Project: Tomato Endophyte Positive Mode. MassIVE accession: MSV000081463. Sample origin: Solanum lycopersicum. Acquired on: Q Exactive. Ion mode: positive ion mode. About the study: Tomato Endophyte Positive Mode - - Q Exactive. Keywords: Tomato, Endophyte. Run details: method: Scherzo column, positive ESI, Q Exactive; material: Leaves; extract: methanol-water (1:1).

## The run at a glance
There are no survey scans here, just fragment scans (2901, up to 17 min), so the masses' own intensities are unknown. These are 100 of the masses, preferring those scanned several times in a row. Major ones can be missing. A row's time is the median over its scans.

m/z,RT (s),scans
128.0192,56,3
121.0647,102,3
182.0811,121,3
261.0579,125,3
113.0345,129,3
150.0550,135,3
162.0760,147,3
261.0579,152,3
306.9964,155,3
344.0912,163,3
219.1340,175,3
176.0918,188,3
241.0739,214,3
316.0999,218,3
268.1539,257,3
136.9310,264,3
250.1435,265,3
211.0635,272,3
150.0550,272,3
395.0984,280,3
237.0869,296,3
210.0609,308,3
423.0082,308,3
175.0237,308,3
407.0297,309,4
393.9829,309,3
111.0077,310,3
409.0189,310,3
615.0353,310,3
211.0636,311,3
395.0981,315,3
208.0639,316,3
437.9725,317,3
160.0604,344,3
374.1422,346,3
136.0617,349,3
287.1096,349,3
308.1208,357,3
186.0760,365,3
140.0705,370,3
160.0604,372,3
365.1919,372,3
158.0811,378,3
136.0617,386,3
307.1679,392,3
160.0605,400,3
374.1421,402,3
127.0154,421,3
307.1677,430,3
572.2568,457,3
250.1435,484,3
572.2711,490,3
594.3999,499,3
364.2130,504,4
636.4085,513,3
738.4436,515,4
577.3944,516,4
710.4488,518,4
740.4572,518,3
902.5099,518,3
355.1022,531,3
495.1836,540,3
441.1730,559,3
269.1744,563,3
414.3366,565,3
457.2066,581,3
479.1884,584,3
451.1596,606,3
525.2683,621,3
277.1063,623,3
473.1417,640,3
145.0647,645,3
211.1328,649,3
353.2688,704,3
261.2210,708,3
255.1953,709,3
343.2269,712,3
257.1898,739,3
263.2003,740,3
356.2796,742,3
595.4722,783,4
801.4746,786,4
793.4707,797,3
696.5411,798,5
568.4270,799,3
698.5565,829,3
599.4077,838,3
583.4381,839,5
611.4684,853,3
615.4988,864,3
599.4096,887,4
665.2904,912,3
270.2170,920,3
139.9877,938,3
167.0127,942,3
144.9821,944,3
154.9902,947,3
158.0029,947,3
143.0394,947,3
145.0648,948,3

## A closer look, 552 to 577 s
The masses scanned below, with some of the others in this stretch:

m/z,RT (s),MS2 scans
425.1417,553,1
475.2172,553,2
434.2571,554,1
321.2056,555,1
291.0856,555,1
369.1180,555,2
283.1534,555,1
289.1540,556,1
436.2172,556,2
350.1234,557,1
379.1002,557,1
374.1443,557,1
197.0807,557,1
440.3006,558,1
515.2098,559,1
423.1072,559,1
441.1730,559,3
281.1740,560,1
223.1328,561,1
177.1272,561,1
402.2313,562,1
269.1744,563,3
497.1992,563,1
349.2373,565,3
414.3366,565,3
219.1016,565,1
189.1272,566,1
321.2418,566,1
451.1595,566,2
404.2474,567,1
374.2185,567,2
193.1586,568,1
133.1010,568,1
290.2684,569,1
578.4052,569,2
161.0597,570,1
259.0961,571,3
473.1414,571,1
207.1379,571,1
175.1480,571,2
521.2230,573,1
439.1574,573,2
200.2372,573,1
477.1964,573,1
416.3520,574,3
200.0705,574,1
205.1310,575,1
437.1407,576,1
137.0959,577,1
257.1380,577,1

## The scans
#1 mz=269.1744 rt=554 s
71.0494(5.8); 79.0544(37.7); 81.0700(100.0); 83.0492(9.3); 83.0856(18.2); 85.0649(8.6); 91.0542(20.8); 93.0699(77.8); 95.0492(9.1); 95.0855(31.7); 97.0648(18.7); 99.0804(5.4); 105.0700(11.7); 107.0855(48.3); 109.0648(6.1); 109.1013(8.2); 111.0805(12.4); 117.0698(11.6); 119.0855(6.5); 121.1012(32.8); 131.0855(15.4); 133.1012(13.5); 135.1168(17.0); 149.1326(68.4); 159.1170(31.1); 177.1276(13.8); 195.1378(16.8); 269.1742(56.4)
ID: Ion formula C15H25O4+; adduct and structure open. (p = 1.00).
Fragment ions: m/z 71.0494 C4H7O+ | m/z 79.0544 C6H7+ | m/z 81.0700 C6H9+ | m/z 83.0492 C5H7O+ | m/z 83.0856 C6H11+ | m/z 85.0649 C5H9O+ | m/z 91.0542 C7H7+ | m/z 93.0699 C7H9+ | m/z 95.0492 C6H7O+ | m/z 95.0855 C7H11+ | m/z 97.0648 C6H9O+ | m/z 99.0804 C6H11O+ | m/z 105.0700 C8H9+ | m/z 107.0855 C8H11+ | m/z 109.0648 C7H9O+ | m/z 109.1013 C8H13+ | m/z 111.0805 C7H11O+ | m/z 117.0698 C9H9+ | m/z 119.0855 C9H11+ | m/z 121.1012 C9H13+ | m/z 131.0855 C10H11+ | m/z 133.1012 C10H13+ | m/z 135.1168 C10H15+ | m/z 149.1326 C11H17+ | m/z 159.1170 C12H15+ | m/z 177.1276 C12H17O+ loss of C3H8O3 | m/z 195.1378 C12H19O2+ loss of C3H6O2 | m/z 269.1742 precursor

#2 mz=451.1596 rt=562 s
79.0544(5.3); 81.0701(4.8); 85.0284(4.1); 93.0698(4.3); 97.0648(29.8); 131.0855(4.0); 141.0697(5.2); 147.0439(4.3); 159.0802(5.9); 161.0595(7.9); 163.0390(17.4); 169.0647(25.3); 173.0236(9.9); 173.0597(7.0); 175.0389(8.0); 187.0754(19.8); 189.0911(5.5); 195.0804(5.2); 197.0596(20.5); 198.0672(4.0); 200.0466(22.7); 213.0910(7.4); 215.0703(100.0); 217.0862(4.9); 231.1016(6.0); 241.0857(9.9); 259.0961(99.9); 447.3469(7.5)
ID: Best ion formula, uncertain: C22H27O10+. (p = 0.70).
Fragment ions: m/z 79.0544 C6H7+ | m/z 81.0701 C6H9+ | m/z 85.0284 C4H5O2+ | m/z 93.0698 C7H9+ | m/z 97.0648 C6H9O+ | m/z 131.0855 C10H11+ | m/z 141.0697 C11H9+ | m/z 147.0439 C9H7O2+ | m/z 159.0802 C11H11O+ | m/z 161.0595 C10H9O2+ | m/z 163.0390 C9H7O3+ | m/z 169.0647 C12H9O+ | m/z 173.0597 C11H9O2+ | m/z 175.0389 C10H7O3+ | m/z 187.0754 C12H11O2+ | m/z 189.0911 C12H13O2+ | m/z 195.0804 C14H11O+ | m/z 197.0596 C13H9O2+ | m/z 200.0466 C12H8O3+• | m/z 213.0910 C14H13O2+ | m/z 215.0703 C13H11O3+ | m/z 217.0862 C13H13O3+ | m/z 231.1016 C14H15O3+ | m/z 241.0857 C15H13O3+ | m/z 259.0961 C15H15O4+

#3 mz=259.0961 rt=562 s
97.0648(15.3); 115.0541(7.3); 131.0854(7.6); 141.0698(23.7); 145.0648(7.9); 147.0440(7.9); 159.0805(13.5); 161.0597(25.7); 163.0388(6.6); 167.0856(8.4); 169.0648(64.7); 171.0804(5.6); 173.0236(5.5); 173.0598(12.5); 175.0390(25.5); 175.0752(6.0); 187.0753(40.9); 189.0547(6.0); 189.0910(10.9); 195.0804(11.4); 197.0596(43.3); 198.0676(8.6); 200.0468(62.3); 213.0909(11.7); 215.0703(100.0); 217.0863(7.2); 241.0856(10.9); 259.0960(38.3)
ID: Ion formula C15H15O4+; adduct and structure open. (p = 0.99).
Fragment ions: m/z 97.0648 C6H9O+ | m/z 115.0541 C9H7+ | m/z 131.0854 C10H11+ | m/z 141.0698 C11H9+ | m/z 145.0648 C10H9O+ | m/z 147.0440 C9H7O2+ | m/z 159.0805 C11H11O+ | m/z 161.0597 C10H9O2+ loss of C5H6O2 | m/z 163.0388 C9H7O3+ loss of C6H8O | m/z 167.0856 C13H11+ loss of C2H4O4 | m/z 169.0648 C12H9O+ loss of C3H6O3 | m/z 171.0804 C12H11O+ loss of C3H4O3 | m/z 173.0598 C11H9O2+ loss of C4H6O2 | m/z 175.0390 C10H7O3+ loss of C5H8O | m/z 175.0752 C11H11O2+ loss of C4H4O2 | m/z 187.0753 C12H11O2+ loss of C3H4O2 | m/z 189.0547 C11H9O3+ loss of C4H6O | m/z 189.0910 C12H13O2+ loss of C3H2O2 | m/z 195.0804 C14H11O+ loss of CH2O2 + H2O | m/z 197.0596 C13H9O2+ loss of C2H6O2 | m/z 200.0468 C12H8O3+• | m/z 213.0909 C14H13O2+ loss of CH2O2 | m/z 215.0703 C13H11O3+ loss of C2H4O | m/z 217.0863 C13H13O3+ loss of C2H2O | m/z 241.0856 C15H13O3+ loss of H2O | m/z 259.0960 precursor

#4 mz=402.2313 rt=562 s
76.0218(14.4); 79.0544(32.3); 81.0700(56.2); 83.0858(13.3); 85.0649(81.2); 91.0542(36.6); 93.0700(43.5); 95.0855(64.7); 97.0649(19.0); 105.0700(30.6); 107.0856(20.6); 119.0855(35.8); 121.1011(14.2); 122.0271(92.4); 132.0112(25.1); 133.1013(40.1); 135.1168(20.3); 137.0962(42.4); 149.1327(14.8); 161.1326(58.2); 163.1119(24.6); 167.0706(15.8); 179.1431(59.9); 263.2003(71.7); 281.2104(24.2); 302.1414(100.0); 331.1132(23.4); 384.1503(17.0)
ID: Best ion formula, uncertain: C20H36NO5S+. (p = 0.53).
Fragment ions: m/z 76.0218 C2H6NS+ | m/z 79.0544 C6H7+ | m/z 81.0700 C6H9+ | m/z 83.0858 C6H11+ | m/z 85.0649 C5H9O+ | m/z 91.0542 C7H7+ | m/z 93.0700 C7H9+ | m/z 95.0855 C7H11+ | m/z 97.0649 C6H9O+ | m/z 105.0700 C8H9+ | m/z 107.0856 C8H11+ | m/z 119.0855 C9H11+ | m/z 121.1011 C9H13+ | m/z 122.0271 C3H8NO2S+ | m/z 132.0112 C4H6NO2S+ | m/z 133.1013 C10H13+ | m/z 135.1168 C10H15+ | m/z 137.0962 C9H13O+ | m/z 149.1327 C11H17+ | m/z 161.1326 C12H17+ | m/z 163.1119 C11H15O+ | m/z 167.0706 C9H11O3+ | m/z 179.1431 C12H19O+ | m/z 263.2003 C17H27O2+ | m/z 281.2104 C17H29O3+ | m/z 302.1414 C14H24NO4S+

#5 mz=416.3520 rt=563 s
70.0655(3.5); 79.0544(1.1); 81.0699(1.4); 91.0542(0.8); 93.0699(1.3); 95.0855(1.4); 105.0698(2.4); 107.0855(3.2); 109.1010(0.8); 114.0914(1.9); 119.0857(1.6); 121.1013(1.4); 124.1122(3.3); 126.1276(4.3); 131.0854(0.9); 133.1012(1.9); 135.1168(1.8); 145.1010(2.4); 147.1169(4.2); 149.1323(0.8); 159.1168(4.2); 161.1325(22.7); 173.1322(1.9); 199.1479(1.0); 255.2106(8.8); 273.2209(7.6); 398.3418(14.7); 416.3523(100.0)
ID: [M+H]+ of Tomatidine (C27H45NO2); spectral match. C1CC2C(CCC3(C)C2CC2OC4(CCC(C)CN4)C(C)C23)C2(C)CCC(O)CC12 No standard was run, so an isomer is possible. Class: Steroids and steroid derivatives.
Fragment ions: m/z 70.0655 C4H8N+ | m/z 79.0544 C6H7+ | m/z 81.0699 C6H9+ | m/z 91.0542 C7H7+ | m/z 93.0699 C7H9+ | m/z 95.0855 C7H11+ | m/z 105.0698 C8H9+ | m/z 107.0855 C8H11+ | m/z 109.1010 C8H13+ | m/z 114.0914 C6H12NO+ | m/z 119.0857 C9H11+ | m/z 121.1013 C9H13+ | m/z 124.1122 C8H14N+ | m/z 126.1276 C8H16N+ | m/z 131.0854 C10H11+ | m/z 133.1012 C10H13+ | m/z 135.1168 C10H15+ | m/z 145.1010 C11H13+ | m/z 147.1169 C11H15+ | m/z 149.1323 C11H17+ | m/z 159.1168 C12H15+ | m/z 161.1325 C12H17+ | m/z 173.1322 C13H17+ | m/z 199.1479 C15H19+ | m/z 255.2106 C19H27+ | m/z 273.2209 C19H29O+ | m/z 398.3418 C27H44NO+ loss of H2O | m/z 416.3523 precursor

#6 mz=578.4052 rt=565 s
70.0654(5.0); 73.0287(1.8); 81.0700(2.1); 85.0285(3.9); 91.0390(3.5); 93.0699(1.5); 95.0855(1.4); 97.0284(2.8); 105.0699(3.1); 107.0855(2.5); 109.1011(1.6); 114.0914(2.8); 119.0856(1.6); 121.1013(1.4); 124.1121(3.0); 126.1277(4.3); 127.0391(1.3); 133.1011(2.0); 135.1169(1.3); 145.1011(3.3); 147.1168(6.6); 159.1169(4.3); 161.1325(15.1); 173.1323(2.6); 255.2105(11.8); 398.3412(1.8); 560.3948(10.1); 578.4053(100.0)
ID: Ion formula C33H56NO7+; adduct and structure open. (p = 1.00). Class: Steroids and steroid derivatives.
Fragment ions: m/z 70.0654 C4H8N+ | m/z 73.0287 C3H5O2+ | m/z 81.0700 C6H9+ | m/z 85.0285 C4H5O2+ | m/z 91.0390 C3H7O3+ | m/z 93.0699 C7H9+ | m/z 95.0855 C7H11+ | m/z 97.0284 C5H5O2+ | m/z 105.0699 C8H9+ | m/z 107.0855 C8H11+ | m/z 109.1011 C8H13+ | m/z 114.0914 C6H12NO+ | m/z 119.0856 C9H11+ | m/z 121.1013 C9H13+ | m/z 124.1121 C8H14N+ | m/z 126.1277 C8H16N+ | m/z 127.0391 C6H7O3+ | m/z 133.1011 C10H13+ | m/z 135.1169 C10H15+ | m/z 145.1011 C11H13+ | m/z 147.1168 C11H15+ | m/z 159.1169 C12H15+ | m/z 161.1325 C12H17+ | m/z 173.1323 C13H17+ | m/z 255.2105 C19H27+ | m/z 398.3412 C27H44NO+ | m/z 560.3948 C33H54NO6+ loss of H2O | m/z 578.4053 precursor

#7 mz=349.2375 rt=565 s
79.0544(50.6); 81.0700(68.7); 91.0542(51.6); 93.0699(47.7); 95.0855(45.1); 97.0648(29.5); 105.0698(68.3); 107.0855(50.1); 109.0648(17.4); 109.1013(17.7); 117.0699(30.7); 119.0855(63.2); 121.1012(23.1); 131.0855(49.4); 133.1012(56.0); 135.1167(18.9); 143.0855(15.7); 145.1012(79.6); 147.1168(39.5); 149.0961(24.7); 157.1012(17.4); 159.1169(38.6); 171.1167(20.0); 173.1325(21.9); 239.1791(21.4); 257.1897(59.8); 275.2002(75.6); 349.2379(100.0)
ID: Ion formula C21H33O4+; adduct and structure open. (p = 1.00).
Fragment ions: m/z 79.0544 C6H7+ | m/z 81.0700 C6H9+ | m/z 91.0542 C7H7+ | m/z 93.0699 C7H9+ | m/z 95.0855 C7H11+ | m/z 97.0648 C6H9O+ | m/z 105.0698 C8H9+ | m/z 107.0855 C8H11+ | m/z 109.0648 C7H9O+ | m/z 109.1013 C8H13+ | m/z 117.0699 C9H9+ | m/z 119.0855 C9H11+ | m/z 121.1012 C9H13+ | m/z 131.0855 C10H11+ | m/z 133.1012 C10H13+ | m/z 135.1167 C10H15+ | m/z 143.0855 C11H11+ | m/z 145.1012 C11H13+ | m/z 147.1168 C11H15+ | m/z 149.0961 C10H13O+ | m/z 157.1012 C12H13+ | m/z 159.1169 C12H15+ | m/z 171.1167 C13H15+ | m/z 173.1325 C13H17+ | m/z 239.1791 C18H23+ | m/z 257.1897 C18H25O+ loss of C3H8O3 | m/z 275.2002 C18H27O2+ loss of C3H6O2 | m/z 349.2379 precursor

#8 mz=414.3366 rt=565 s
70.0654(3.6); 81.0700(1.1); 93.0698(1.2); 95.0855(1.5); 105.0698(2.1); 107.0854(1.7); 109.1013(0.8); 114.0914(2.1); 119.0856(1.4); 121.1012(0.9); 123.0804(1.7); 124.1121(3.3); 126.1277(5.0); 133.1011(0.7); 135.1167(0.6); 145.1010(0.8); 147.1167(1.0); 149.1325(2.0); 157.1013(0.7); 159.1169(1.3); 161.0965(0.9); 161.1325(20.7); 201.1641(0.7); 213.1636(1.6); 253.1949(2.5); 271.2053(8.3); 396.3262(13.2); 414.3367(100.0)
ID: Ion formula C27H44NO2+; adduct and structure open. (p = 1.00). Class: Steroids and steroid derivatives.
Fragment ions: m/z 70.0654 C4H8N+ | m/z 81.0700 C6H9+ | m/z 93.0698 C7H9+ | m/z 95.0855 C7H11+ | m/z 105.0698 C8H9+ | m/z 107.0854 C8H11+ | m/z 109.1013 C8H13+ | m/z 114.0914 C6H12NO+ | m/z 119.0856 C9H11+ | m/z 121.1012 C9H13+ | m/z 123.0804 C8H11O+ | m/z 124.1121 C8H14N+ | m/z 126.1277 C8H16N+ | m/z 147.1167 C11H15+ | m/z 149.1325 C11H17+ | m/z 159.1169 C12H15+ | m/z 161.0965 C11H13O+ | m/z 161.1325 C12H17+ | m/z 213.1636 C16H21+ | m/z 253.1949 C19H25+ | m/z 271.2053 C19H27O+ | m/z 396.3262 C27H42NO+ loss of H2O | m/z 414.3367 precursor

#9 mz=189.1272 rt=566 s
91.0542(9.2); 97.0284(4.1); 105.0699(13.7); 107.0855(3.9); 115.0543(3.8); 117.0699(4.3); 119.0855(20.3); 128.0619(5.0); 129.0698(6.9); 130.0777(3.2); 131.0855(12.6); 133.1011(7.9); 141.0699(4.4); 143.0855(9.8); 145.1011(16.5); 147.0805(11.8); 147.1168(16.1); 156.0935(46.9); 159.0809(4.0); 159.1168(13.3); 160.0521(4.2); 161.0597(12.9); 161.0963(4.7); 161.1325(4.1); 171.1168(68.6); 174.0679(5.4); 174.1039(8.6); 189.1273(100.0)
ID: Ion formula C13H17O+; adduct and structure open. (p = 1.00).
Fragment ions: m/z 91.0542 C7H7+ loss of C6H10O | m/z 105.0699 C8H9+ loss of C5H8O | m/z 107.0855 C8H11+ loss of C5H6O | m/z 115.0543 C9H7+ loss of C4H10O | m/z 117.0699 C9H9+ loss of C4H8O | m/z 119.0855 C9H11+ loss of C4H6O | m/z 129.0698 C10H9+ loss of C3H8O | m/z 131.0855 C10H11+ loss of C3H6O | m/z 133.1011 C10H13+ loss of C3H4O | m/z 141.0699 C11H9+ | m/z 143.0855 C11H11+ loss of C2H6O | m/z 145.1011 C11H13+ loss of C2H4O | m/z 147.0805 C10H11O+ loss of C3H6 | m/z 147.1168 C11H15+ loss of C2H2O | m/z 156.0935 C12H12+• | m/z 159.0809 C11H11O+ loss of C2H6 | m/z 159.1168 C12H15+ loss of CH2O | m/z 161.0963 C11H13O+ loss of C2H4 | m/z 161.1325 C12H17+ loss of CO | m/z 171.1168 C13H15+ loss of H2O | m/z 174.1039 C12H14O+• | m/z 189.1273 precursor

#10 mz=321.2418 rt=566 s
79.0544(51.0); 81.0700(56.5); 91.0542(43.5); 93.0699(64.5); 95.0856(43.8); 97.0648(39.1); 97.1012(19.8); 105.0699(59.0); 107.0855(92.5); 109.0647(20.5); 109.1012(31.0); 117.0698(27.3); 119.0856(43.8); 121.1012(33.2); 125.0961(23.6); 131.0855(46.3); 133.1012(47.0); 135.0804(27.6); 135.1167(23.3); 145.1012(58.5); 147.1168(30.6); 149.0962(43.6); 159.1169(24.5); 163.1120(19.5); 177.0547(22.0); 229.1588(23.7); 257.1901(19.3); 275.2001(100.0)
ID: A weak lead: FA 18:4;O ethyl ester, C20H32O3, [M+H]+. (p = 0.68).
Fragment ions: m/z 79.0544 C6H7+ | m/z 81.0700 C6H9+ | m/z 91.0542 C7H7+ | m/z 93.0699 C7H9+ | m/z 95.0856 C7H11+ | m/z 97.0648 C6H9O+ | m/z 97.1012 C7H13+ | m/z 105.0699 C8H9+ | m/z 107.0855 C8H11+ | m/z 109.0647 C7H9O+ | m/z 109.1012 C8H13+ | m/z 117.0698 C9H9+ | m/z 119.0856 C9H11+ | m/z 121.1012 C9H13+ | m/z 125.0961 C8H13O+ | m/z 131.0855 C10H11+ | m/z 133.1012 C10H13+ | m/z 135.0804 C9H11O+ | m/z 135.1167 C10H15+ | m/z 145.1012 C11H13+ | m/z 147.1168 C11H15+ | m/z 149.0962 C10H13O+ | m/z 159.1169 C12H15+ | m/z 163.1120 C11H15O+ | m/z 257.1901 C18H25O+ | m/z 275.2001 C18H27O2+ loss of C2H6O

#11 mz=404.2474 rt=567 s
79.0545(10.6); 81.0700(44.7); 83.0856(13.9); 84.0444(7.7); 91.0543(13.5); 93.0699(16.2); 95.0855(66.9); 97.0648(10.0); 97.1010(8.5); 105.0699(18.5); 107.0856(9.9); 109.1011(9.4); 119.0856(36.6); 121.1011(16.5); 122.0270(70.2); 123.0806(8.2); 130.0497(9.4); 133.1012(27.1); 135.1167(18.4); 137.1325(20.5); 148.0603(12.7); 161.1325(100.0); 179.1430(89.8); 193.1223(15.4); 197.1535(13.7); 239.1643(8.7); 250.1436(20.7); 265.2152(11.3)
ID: Likely formula C20H37NO5S ([M+H]+, ion C20H38NO5S+). (p = 0.87).
Fragment ions: m/z 79.0545 C6H7+ | m/z 81.0700 C6H9+ | m/z 83.0856 C6H11+ | m/z 84.0444 C4H6NO+ | m/z 91.0543 C7H7+ | m/z 93.0699 C7H9+ | m/z 95.0855 C7H11+ | m/z 97.0648 C6H9O+ | m/z 97.1010 C7H13+ | m/z 105.0699 C8H9+ | m/z 107.0856 C8H11+ | m/z 109.1011 C8H13+ | m/z 119.0856 C9H11+ | m/z 121.1011 C9H13+ | m/z 122.0270 C3H8NO2S+ | m/z 123.0806 C8H11O+ | m/z 130.0497 C5H8NO3+ | m/z 133.1012 C10H13+ | m/z 135.1167 C10H15+ | m/z 137.1325 C10H17+ | m/z 148.0603 C5H10NO4+ | m/z 161.1325 C12H17+ | m/z 179.1430 C12H19O+ | m/z 193.1223 C12H17O2+ | m/z 197.1535 C12H21O2+ | m/z 239.1643 C14H23O3+ | m/z 265.2152 C17H29O2+

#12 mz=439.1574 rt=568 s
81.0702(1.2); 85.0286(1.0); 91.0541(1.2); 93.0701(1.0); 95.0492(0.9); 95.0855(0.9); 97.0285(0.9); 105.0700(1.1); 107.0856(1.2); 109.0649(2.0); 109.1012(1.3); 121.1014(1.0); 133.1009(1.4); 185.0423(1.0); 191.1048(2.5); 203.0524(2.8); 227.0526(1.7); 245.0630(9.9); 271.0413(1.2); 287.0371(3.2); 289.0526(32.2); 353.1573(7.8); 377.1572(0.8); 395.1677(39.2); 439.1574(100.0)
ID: Likely formula C19H28O10 ([M+Na]+, ion C19H28NaO10+). (p = 0.98).
Fragment ions: m/z 109.0649 C7H9O+ | m/z 191.1048 C10H16NaO2+ | m/z 203.0524 C6H12NaO6+ | m/z 227.0526 C8H12NaO6+ | m/z 245.0630 C8H14NaO7+ | m/z 287.0371 C9H12NaO9+ | m/z 289.0526 C9H14NaO9+ | m/z 353.1573 C16H26NaO7+ loss of C3H2O3 | m/z 395.1677 C18H28NaO8+ loss of CO2 | m/z 439.1574 precursor

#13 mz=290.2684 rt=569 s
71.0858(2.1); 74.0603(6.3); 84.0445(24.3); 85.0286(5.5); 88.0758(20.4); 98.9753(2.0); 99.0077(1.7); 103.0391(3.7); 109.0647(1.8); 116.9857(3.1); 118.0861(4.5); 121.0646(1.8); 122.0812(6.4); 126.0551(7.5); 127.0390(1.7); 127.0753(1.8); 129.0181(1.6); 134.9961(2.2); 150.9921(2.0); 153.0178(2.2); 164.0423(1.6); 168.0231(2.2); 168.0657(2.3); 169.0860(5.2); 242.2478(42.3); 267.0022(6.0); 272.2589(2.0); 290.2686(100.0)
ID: Best ion formula, uncertain: C16H36NO3+. (p = 0.84).
Fragment ions: m/z 71.0858 C5H11+ | m/z 74.0603 C3H8NO+ | m/z 84.0445 C4H6NO+ | m/z 85.0286 C4H5O2+ | m/z 88.0758 C4H10NO+ | m/z 103.0391 C4H7O3+ | m/z 109.0647 C7H9O+ | m/z 118.0861 C5H12NO2+ | m/z 122.0812 C4H12NO3+ | m/z 127.0753 C7H11O2+ | m/z 242.2478 C15H32NO+ loss of CH4O2 | m/z 272.2589 C16H34NO2+ loss of H2O | m/z 290.2686 precursor

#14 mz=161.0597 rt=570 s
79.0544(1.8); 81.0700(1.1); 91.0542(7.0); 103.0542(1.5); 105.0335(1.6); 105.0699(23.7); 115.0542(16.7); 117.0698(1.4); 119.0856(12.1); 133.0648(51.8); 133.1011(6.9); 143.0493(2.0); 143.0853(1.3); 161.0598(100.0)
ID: Ion formula C10H9O2+; adduct and structure open. (p = 1.00).
Fragment ions: m/z 91.0542 C7H7+ loss of C3H2O2 | m/z 105.0699 C8H9+ loss of C2O2 | m/z 115.0542 C9H7+ loss of CH2O2 | m/z 133.0648 C9H9O+ loss of CO | m/z 161.0598 precursor

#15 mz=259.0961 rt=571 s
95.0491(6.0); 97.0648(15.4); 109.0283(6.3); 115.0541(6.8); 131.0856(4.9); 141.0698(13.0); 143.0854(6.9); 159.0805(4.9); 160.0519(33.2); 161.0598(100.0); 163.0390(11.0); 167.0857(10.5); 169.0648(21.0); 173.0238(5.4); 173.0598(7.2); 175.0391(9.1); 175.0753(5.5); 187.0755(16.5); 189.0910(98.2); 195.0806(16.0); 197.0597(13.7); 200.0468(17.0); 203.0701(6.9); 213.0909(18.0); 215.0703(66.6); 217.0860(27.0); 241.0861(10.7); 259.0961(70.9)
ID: Ion formula C15H15O4+; adduct and structure open. (p = 0.99).
Fragment ions: m/z 95.0491 C6H7O+ | m/z 97.0648 C6H9O+ | m/z 109.0283 C6H5O2+ | m/z 115.0541 C9H7+ | m/z 131.0856 C10H11+ | m/z 141.0698 C11H9+ | m/z 143.0854 C11H11+ | m/z 159.0805 C11H11O+ | m/z 160.0519 C10H8O2+• | m/z 161.0598 C10H9O2+ loss of C5H6O2 | m/z 163.0390 C9H7O3+ loss of C6H8O | m/z 167.0857 C13H11+ loss of C2H4O4 | m/z 169.0648 C12H9O+ loss of C3H6O3 | m/z 173.0598 C11H9O2+ loss of C4H6O2 | m/z 175.0391 C10H7O3+ loss of C5H8O | m/z 175.0753 C11H11O2+ loss of C4H4O2 | m/z 187.0755 C12H11O2+ loss of C3H4O2 | m/z 189.0910 C12H13O2+ loss of C3H2O2 | m/z 195.0806 C14H11O+ loss of CH2O2 + H2O | m/z 197.0597 C13H9O2+ loss of C2H6O2 | m/z 200.0468 C12H8O3+• | m/z 203.0701 C12H11O3+ loss of C3H4O | m/z 213.0909 C14H13O2+ loss of CH2O2 | m/z 215.0703 C13H11O3+ loss of C2H4O | m/z 217.0860 C13H13O3+ loss of C2H2O | m/z 241.0861 C15H13O3+ loss of H2O | m/z 259.0961 precursor

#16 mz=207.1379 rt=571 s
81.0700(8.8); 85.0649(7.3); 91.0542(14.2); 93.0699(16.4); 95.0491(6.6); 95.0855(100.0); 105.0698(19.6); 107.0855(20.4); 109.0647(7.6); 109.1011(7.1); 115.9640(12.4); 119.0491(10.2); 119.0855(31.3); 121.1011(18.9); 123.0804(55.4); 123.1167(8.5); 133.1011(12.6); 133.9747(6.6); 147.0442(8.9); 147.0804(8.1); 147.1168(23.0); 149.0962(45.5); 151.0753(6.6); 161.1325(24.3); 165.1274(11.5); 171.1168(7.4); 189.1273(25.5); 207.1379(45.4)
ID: Ion formula C13H19O2+; adduct and structure open. (p = 1.00).
Fragment ions: m/z 81.0700 C6H9+ | m/z 85.0649 C5H9O+ | m/z 91.0542 C7H7+ | m/z 93.0699 C7H9+ | m/z 95.0491 C6H7O+ | m/z 95.0855 C7H11+ | m/z 105.0698 C8H9+ | m/z 107.0855 C8H11+ | m/z 109.0647 C7H9O+ loss of C6H10O | m/z 109.1011 C8H13+ loss of C5H6O2 | m/z 119.0491 C8H7O+ loss of C5H12O | m/z 119.0855 C9H11+ loss of C4H8O2 | m/z 121.1011 C9H13+ loss of C4H6O2 | m/z 123.0804 C8H11O+ loss of C5H8O | m/z 123.1167 C9H15+ loss of C4H4O2 | m/z 133.1011 C10H13+ loss of C3H6O2 | m/z 147.0804 C10H11O+ loss of C3H8O | m/z 147.1168 C11H15+ loss of C2H4O2 | m/z 149.0962 C10H13O+ loss of C3H6O | m/z 151.0753 C9H11O2+ loss of C4H8 | m/z 161.1325 C12H17+ loss of CH2O2 | m/z 165.1274 C11H17O+ loss of C2H2O | m/z 171.1168 C13H15+ loss of 2 H2O | m/z 189.1273 C13H17O+ loss of H2O | m/z 207.1379 precursor

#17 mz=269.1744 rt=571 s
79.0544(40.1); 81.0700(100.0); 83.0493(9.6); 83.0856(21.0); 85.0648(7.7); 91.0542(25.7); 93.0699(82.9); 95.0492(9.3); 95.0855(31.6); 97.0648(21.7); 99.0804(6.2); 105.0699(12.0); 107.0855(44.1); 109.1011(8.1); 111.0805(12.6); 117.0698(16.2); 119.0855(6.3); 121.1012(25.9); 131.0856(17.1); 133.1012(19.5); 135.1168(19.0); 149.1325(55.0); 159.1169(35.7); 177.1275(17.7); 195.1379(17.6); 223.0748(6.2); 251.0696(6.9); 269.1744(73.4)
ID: Ion formula C15H25O4+; adduct and structure open. (p = 1.00).
Fragment ions: m/z 79.0544 C6H7+ | m/z 81.0700 C6H9+ | m/z 83.0493 C5H7O+ | m/z 83.0856 C6H11+ | m/z 85.0648 C5H9O+ | m/z 91.0542 C7H7+ | m/z 93.0699 C7H9+ | m/z 95.0492 C6H7O+ | m/z 95.0855 C7H11+ | m/z 97.0648 C6H9O+ | m/z 99.0804 C6H11O+ | m/z 105.0699 C8H9+ | m/z 107.0855 C8H11+ | m/z 109.1011 C8H13+ | m/z 111.0805 C7H11O+ | m/z 117.0698 C9H9+ | m/z 119.0855 C9H11+ | m/z 121.1012 C9H13+ | m/z 131.0856 C10H11+ | m/z 133.1012 C10H13+ | m/z 135.1168 C10H15+ | m/z 149.1325 C11H17+ | m/z 159.1169 C12H15+ | m/z 177.1275 C12H17O+ loss of C3H8O3 | m/z 195.1379 C12H19O2+ loss of C3H6O2 | m/z 269.1744 precursor

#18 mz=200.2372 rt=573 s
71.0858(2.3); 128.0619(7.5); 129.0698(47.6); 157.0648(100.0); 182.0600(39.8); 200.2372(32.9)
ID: Best ion formula, uncertain: C13H30N+. Much of the strong signal is not assigned to this ion.

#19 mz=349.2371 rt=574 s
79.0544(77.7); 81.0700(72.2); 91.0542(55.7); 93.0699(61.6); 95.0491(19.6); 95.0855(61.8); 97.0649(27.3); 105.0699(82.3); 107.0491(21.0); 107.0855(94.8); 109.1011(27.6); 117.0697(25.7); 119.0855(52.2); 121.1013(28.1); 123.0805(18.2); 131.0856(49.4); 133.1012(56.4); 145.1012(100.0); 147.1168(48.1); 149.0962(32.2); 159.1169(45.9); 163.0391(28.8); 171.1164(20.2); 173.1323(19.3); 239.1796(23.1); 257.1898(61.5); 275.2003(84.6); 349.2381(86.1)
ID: A weak lead: MG 18:4;O, C21H34O5, [M+H-H2O]+. (p = 0.58).
Fragment ions: m/z 79.0544 C6H7+ | m/z 81.0700 C6H9+ | m/z 91.0542 C7H7+ | m/z 93.0699 C7H9+ | m/z 95.0491 C6H7O+ | m/z 95.0855 C7H11+ | m/z 97.0649 C6H9O+ | m/z 105.0699 C8H9+ | m/z 107.0491 C7H7O+ | m/z 107.0855 C8H11+ | m/z 109.1011 C8H13+ | m/z 117.0697 C9H9+ | m/z 119.0855 C9H11+ | m/z 121.1013 C9H13+ | m/z 123.0805 C8H11O+ | m/z 131.0856 C10H11+ | m/z 133.1012 C10H13+ | m/z 145.1012 C11H13+ | m/z 147.1168 C11H15+ | m/z 149.0962 C10H13O+ | m/z 159.1169 C12H15+ | m/z 163.0391 C9H7O3+ | m/z 171.1164 C13H15+ | m/z 173.1323 C13H17+ | m/z 239.1796 C18H23+ | m/z 257.1898 C18H25O+ loss of C3H8O3 | m/z 275.2003 C18H27O2+ loss of C3H6O2 | m/z 349.2381 precursor

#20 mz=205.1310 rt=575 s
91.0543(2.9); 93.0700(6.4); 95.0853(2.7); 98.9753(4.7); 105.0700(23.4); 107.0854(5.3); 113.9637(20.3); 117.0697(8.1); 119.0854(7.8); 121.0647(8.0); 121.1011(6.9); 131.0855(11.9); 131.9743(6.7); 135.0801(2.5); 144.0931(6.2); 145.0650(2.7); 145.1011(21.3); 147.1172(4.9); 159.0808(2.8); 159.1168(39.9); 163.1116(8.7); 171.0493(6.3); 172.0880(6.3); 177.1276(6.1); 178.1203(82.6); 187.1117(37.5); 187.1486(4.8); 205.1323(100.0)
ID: Best ion formula, uncertain: C10H18N2NaO+.

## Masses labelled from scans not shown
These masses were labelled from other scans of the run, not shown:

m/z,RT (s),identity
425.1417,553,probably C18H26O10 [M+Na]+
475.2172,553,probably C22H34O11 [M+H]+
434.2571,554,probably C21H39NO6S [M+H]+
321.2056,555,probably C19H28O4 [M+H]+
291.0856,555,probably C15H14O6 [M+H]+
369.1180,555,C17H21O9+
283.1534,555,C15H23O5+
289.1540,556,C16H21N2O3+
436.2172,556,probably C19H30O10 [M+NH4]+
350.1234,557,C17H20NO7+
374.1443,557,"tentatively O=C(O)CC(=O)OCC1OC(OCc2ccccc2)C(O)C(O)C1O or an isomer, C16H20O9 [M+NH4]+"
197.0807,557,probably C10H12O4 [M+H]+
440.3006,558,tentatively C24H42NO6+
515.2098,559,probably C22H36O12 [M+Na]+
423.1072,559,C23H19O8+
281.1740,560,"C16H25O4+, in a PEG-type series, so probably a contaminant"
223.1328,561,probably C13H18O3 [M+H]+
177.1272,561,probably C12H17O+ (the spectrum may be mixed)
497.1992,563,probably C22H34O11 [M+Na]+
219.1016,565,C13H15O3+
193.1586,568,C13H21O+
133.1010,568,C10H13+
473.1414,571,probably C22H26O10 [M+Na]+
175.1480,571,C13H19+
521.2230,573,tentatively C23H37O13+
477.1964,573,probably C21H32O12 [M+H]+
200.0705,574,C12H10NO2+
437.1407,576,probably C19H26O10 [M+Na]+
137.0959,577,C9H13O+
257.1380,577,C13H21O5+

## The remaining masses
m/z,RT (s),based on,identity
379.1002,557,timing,probably [M+Na]+ of the molecule that gives 374.1443 (tentatively O=C(O)CC(=O)OCC1OC(OCc2ccccc2)C(O)C(O)C1O or an isomer)
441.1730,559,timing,probably [M+Na]+ of the molecule that gives 436.2172 (C19H30O10)
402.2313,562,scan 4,tentatively C20H36NO5S+
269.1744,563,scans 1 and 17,C15H25O4+
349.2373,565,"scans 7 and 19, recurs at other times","tentatively MG 18:4;O, C21H34O5 [M+H-H2O]+ (perhaps background, or a peak's tail)"
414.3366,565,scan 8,C27H44NO2+
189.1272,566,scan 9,C13H17O+
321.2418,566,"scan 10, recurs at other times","tentatively FA 18:4;O ethyl ester, C20H32O3 [M+H]+ (perhaps background, or a peak's tail)"
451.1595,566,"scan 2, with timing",probably [M+H]+ of the molecule that gives 473.1414 (C22H26O10)
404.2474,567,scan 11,probably C20H37NO5S [M+H]+
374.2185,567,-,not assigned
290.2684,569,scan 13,tentatively C16H36NO3+
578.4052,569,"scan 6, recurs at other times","C33H56NO7+ (perhaps background, or a peak's tail)"
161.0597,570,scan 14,C10H9O2+
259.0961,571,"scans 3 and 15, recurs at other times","C15H15O4+ (perhaps background, or a peak's tail)"
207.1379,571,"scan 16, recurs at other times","C13H19O2+ (perhaps background, or a peak's tail)"
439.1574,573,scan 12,probably C19H28O10 [M+Na]+
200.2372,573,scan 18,tentatively C13H30N+ (the spectrum may be mixed)
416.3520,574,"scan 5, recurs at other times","putatively Tomatidine, C27H45NO2 [M+H]+ (perhaps background, or a peak's tail)"
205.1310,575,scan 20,tentatively C10H18N2NaO+

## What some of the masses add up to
- At 556 s, 2 masses probably come from one molecule, C19H30O10: 436.2172 [M+NH4]+ and 441.1730 [M+Na]+.
- At 557 s, 2 masses probably come from one molecule, tentatively O=C(O)CC(=O)OCC1OC(OCc2ccccc2)C(O)C(O)C1O or an isomer (C16H20O9): 374.1443 [M+NH4]+ and 379.1002 [M+Na]+.
- At 571 s, 2 masses probably come from one molecule, C22H26O10: 473.1414 [M+Na]+ and 451.1595 [M+H]+.